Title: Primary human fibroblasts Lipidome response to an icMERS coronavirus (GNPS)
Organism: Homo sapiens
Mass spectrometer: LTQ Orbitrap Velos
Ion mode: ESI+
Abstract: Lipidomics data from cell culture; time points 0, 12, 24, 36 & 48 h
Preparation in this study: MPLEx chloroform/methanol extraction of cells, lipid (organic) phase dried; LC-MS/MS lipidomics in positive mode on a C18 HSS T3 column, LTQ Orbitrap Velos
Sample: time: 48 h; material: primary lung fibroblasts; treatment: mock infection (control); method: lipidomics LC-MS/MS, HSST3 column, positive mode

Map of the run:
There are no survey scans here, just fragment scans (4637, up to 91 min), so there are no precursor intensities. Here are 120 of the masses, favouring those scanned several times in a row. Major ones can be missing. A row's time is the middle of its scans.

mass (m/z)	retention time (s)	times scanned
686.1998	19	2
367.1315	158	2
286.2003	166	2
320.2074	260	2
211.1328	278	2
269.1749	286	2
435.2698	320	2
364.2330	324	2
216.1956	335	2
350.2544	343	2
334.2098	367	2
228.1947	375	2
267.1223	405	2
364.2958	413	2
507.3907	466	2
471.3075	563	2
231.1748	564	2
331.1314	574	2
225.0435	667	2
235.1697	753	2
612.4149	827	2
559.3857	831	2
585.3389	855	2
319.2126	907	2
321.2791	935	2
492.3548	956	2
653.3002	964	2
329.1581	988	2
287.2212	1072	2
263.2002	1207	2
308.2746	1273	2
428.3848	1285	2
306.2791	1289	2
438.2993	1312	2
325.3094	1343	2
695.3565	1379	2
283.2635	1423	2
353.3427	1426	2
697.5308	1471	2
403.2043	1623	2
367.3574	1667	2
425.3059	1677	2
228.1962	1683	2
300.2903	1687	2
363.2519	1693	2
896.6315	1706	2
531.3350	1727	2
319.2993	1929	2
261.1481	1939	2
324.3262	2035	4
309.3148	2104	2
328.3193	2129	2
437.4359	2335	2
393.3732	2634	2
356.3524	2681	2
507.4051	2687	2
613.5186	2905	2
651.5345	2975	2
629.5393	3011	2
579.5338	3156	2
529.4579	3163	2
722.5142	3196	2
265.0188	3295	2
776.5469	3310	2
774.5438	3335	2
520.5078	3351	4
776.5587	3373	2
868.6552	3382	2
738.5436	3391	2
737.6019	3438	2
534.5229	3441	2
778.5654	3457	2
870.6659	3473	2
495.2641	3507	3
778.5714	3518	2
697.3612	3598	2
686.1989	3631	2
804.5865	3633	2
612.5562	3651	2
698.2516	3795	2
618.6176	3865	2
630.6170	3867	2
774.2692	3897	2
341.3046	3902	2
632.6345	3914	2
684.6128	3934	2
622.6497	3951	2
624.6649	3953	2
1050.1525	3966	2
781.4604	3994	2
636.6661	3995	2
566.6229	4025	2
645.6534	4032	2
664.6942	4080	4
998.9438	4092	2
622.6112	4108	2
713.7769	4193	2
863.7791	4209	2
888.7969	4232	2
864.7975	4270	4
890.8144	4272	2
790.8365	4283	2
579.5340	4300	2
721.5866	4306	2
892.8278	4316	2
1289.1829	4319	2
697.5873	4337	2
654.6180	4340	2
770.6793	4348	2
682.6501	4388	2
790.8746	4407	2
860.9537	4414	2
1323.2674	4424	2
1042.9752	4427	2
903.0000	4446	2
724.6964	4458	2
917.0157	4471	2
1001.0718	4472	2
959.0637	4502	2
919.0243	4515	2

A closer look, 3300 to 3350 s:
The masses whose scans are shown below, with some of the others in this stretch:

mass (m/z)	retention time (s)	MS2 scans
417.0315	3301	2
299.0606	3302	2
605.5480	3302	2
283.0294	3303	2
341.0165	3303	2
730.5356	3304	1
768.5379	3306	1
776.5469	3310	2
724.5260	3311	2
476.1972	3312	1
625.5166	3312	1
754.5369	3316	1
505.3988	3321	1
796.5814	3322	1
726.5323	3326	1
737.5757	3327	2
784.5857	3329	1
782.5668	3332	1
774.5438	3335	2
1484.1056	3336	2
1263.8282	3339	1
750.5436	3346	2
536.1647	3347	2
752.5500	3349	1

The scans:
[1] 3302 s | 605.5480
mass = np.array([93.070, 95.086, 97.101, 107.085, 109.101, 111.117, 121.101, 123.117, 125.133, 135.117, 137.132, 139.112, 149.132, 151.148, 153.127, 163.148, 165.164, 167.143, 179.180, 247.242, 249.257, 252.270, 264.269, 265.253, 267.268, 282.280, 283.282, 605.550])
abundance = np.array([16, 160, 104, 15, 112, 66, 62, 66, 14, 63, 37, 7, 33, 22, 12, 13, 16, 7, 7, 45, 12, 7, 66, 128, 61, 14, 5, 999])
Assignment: Likely formula C39H74O5 ([M+H-H2O]+, ion C39H73O4+). Likely class: Glycerolipids.
Assigned peaks: 93.070 C7H9+; 95.086 C7H11+; 97.101 C7H13+; 107.085 C8H11+; 109.101 C8H13+; 111.117 C8H15+; 121.101 C9H13+; 123.117 C9H15+; 125.133 C9H17+; 135.117 C10H15+; 137.132 C10H17+; 139.112 C9H15O+; 149.132 C11H17+; 151.148 C11H19+; 153.127 C10H17O+; 163.148 C12H19+; 165.164 C12H21+; 167.143 C11H19O+; 179.180 C13H23+; 247.242 C18H31+; 249.257 C18H33+; 265.253 C18H33O+; 267.268 C18H35O+; 605.550 precursor

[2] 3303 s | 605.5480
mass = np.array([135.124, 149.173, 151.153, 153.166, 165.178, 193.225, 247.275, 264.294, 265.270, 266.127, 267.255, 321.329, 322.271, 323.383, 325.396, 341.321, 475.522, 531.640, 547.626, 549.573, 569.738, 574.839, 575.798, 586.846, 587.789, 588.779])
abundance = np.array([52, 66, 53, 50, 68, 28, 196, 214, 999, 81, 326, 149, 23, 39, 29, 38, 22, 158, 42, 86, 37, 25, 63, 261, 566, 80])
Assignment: The ion is C39H73O4+. This scan alone may not settle the call.

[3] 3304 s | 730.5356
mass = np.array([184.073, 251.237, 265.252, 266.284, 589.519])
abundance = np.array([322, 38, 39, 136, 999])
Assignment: The ion is C40H77NO8P+. Likely class: Glycerophospholipids.
Assigned peaks: 184.073 C5H15NO4P+; 266.284 C18H36N+; 589.519 C38H69O4+

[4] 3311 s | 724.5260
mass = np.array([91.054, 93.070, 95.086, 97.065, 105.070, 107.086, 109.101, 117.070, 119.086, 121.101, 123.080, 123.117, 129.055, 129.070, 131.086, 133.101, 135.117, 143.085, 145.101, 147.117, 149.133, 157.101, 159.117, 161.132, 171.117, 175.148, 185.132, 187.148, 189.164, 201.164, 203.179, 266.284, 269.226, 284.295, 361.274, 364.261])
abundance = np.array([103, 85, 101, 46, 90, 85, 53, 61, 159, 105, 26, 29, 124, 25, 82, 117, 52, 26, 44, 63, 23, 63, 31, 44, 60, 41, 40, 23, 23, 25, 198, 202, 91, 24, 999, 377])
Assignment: The ion is C41H75NO7P+. Likely class: Glycerophospholipids.
Assigned peaks: 91.054 C7H7+; 93.070 C7H9+; 95.086 C7H11+; 97.065 C6H9O+; 105.070 C8H9+; 107.086 C8H11+; 109.101 C8H13+; 117.070 C9H9+; 119.086 C9H11+; 121.101 C9H13+; 129.055 C6H9O3+; 131.086 C10H11+; 133.101 C10H13+; 135.117 C10H15+; 145.101 C11H13+; 147.117 C11H15+; 157.101 C12H13+; 161.132 C12H17+; 171.117 C13H15+; 175.148 C13H19+; 185.132 C14H17+; 203.179 C15H23+; 266.284 C18H36N+; 269.226 C20H29+; 361.274 C23H37O3+

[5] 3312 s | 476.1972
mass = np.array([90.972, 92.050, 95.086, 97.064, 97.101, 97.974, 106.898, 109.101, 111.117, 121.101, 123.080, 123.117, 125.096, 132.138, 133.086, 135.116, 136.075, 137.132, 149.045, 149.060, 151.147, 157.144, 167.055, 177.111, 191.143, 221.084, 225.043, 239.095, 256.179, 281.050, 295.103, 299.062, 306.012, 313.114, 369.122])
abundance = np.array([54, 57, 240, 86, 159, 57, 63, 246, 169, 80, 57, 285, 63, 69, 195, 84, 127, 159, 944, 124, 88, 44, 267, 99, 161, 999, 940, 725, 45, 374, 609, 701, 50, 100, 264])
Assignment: Fragments with one fitting formula: 132.138 C7H18NO+, 111.117 C8H15+, 97.101 C7H13+.

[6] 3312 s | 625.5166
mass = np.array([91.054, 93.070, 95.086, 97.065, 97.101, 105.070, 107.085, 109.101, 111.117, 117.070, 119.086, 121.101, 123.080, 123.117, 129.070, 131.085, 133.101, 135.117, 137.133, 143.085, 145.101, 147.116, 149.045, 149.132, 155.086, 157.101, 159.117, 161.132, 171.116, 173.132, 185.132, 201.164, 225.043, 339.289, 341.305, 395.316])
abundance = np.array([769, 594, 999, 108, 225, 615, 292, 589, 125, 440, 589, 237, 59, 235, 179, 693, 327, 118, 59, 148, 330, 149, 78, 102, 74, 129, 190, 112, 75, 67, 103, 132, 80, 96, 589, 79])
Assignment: Likely formula C41H70O5 ([M+H-H2O]+, ion C41H69O4+). Likely class: Glycerolipids.
Assigned peaks: 91.054 C7H7+; 93.070 C7H9+; 95.086 C7H11+; 97.065 C6H9O+; 97.101 C7H13+; 105.070 C8H9+; 107.085 C8H11+; 109.101 C8H13+; 111.117 C8H15+; 117.070 C9H9+; 119.086 C9H11+; 121.101 C9H13+; 123.080 C8H11O+; 123.117 C9H15+; 129.070 C10H9+; 131.085 C10H11+; 133.101 C10H13+; 135.117 C10H15+; 137.133 C10H17+; 143.085 C11H11+; 145.101 C11H13+; 147.116 C11H15+; 149.132 C11H17+; 155.086 C12H11+; 157.101 C12H13+; 159.117 C12H15+; 161.132 C12H17+; 171.116 C13H15+; 173.132 C13H17+; 185.132 C14H17+; 201.164 C15H21+; 339.289 C21H39O3+; 341.305 C21H41O3+; 395.316 C24H43O4+

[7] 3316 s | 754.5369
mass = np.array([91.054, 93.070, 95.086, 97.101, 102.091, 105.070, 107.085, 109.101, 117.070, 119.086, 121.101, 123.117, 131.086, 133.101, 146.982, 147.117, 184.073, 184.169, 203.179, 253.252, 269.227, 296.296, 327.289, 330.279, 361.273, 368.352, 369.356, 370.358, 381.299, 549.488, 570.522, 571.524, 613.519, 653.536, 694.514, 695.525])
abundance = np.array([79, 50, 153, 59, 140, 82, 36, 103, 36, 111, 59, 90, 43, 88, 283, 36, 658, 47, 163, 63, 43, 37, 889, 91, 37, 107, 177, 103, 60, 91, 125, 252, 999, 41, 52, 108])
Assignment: Ion formula probably C42H77NO8P+. This scan alone may not settle the call.
Assigned peaks: 91.054 C7H7+; 93.070 C7H9+; 95.086 C7H11+; 97.101 C7H13+; 102.091 C5H12NO+; 105.070 C8H9+; 109.101 C8H13+; 119.086 C9H11+; 121.101 C9H13+; 123.117 C9H15+; 131.086 C10H11+; 133.101 C10H13+; 184.073 C5H15NO4P+; 184.169 C11H22NO+; 203.179 C15H23+; 253.252 C17H33O+; 269.227 C20H29+; 327.289 C20H39O3+; 330.279 C22H36NO+; 368.352 C23H46NO2+; 369.356 C27H45+; 381.299 C23H41O4+; 549.488 C35H65O4+; 613.519 C40H69O4+; 694.514 C40H73NO6P+ loss of C2H4O2

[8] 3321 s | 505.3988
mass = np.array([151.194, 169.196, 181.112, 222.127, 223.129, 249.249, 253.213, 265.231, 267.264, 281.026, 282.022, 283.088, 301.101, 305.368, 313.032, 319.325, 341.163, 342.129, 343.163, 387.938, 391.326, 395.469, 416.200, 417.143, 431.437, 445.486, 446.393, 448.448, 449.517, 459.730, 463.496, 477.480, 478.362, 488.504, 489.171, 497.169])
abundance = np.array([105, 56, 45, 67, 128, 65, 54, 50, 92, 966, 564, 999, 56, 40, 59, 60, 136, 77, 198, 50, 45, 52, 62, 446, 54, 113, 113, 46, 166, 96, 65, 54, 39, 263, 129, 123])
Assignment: Likely siloxane background ion. This scan alone may not settle the call.

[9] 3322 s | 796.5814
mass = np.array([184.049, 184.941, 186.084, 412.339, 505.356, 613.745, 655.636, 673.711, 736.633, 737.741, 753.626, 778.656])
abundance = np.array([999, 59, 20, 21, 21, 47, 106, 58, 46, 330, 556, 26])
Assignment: Ion formula probably C45H83NO8P+. Likely class: Glycerophospholipids. This scan alone may not settle the call.

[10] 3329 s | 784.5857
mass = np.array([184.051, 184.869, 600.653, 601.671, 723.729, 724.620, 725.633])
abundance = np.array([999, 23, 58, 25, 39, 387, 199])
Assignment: Ion formula probably C44H83NO8P+. This scan alone may not settle the call.

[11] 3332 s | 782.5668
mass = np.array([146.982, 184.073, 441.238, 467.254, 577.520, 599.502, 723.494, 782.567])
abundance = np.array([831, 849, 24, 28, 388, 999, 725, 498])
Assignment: [M+Na]+ of PC 34:1, C42H82NO8P.
Assigned peaks: 146.982 C2H5NaO4P+; 723.494 C39H73NaO8P+ loss of C3H9N; 782.567 precursor

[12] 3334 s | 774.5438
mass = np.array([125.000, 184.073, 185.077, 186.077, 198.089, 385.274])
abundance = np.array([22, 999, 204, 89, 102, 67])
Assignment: The ion is C45H77NO7P+. Likely class: Glycerophospholipids.
Assigned peaks: 184.073 C5H15NO4P+; 198.089 C6H17NO4P+

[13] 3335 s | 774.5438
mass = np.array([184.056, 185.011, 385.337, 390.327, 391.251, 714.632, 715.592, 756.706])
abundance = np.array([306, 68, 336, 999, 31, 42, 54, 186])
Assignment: Ion formula probably C45H77NO7P+.

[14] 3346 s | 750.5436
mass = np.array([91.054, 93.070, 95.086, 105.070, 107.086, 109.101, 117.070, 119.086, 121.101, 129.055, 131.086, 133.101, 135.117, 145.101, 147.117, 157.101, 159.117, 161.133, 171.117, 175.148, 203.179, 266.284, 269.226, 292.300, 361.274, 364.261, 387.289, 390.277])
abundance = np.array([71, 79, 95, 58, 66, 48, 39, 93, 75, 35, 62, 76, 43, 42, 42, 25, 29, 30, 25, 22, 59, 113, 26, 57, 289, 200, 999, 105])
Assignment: The ion is C43H77NO7P+. Likely class: Glycerophospholipids.
Assigned peaks: 91.054 C7H7+; 93.070 C7H9+; 95.086 C7H11+; 105.070 C8H9+; 107.086 C8H11+; 109.101 C8H13+; 119.086 C9H11+; 121.101 C9H13+; 131.086 C10H11+; 133.101 C10H13+; 135.117 C10H15+; 145.101 C11H13+; 147.117 C11H15+; 203.179 C15H23+; 266.284 C18H36N+; 292.300 C20H38N+; 361.274 C23H37O3+; 387.289 C25H39O3+

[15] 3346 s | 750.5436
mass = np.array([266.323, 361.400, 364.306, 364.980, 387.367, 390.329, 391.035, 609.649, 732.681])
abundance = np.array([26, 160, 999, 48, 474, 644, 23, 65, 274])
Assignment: The ion is C43H77NO7P+. This scan alone may not settle the call.

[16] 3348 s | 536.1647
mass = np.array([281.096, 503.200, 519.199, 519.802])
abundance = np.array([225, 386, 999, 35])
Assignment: Likely siloxane background ion. This scan alone may not settle the call.

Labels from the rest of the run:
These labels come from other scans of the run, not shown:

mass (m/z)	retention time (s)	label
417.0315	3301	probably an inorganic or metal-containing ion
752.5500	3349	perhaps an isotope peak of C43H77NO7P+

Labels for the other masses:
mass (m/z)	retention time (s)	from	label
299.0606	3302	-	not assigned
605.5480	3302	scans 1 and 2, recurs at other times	probably C39H74O5 [M+H-H2O]+ (perhaps background, or a peak's tail)
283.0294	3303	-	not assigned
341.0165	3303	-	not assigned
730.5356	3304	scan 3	C40H77NO8P+
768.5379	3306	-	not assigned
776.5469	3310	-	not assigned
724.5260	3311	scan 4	C41H75NO7P+
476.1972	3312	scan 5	not assigned
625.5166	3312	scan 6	probably C41H70O5 [M+H-H2O]+
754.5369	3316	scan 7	tentatively C42H77NO8P+
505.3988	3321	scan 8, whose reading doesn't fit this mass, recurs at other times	not assigned (perhaps background, or a peak's tail)
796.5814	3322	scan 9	tentatively C45H83NO8P+
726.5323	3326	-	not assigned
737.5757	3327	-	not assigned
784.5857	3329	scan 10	tentatively C44H83NO8P+
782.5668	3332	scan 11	PC 34:1, C42H82NO8P [M+Na]+
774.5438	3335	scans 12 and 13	C45H77NO7P+
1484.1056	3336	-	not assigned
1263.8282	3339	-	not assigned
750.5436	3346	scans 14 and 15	C43H77NO7P+
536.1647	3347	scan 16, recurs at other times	probably a siloxane background ion (perhaps background, or a peak's tail)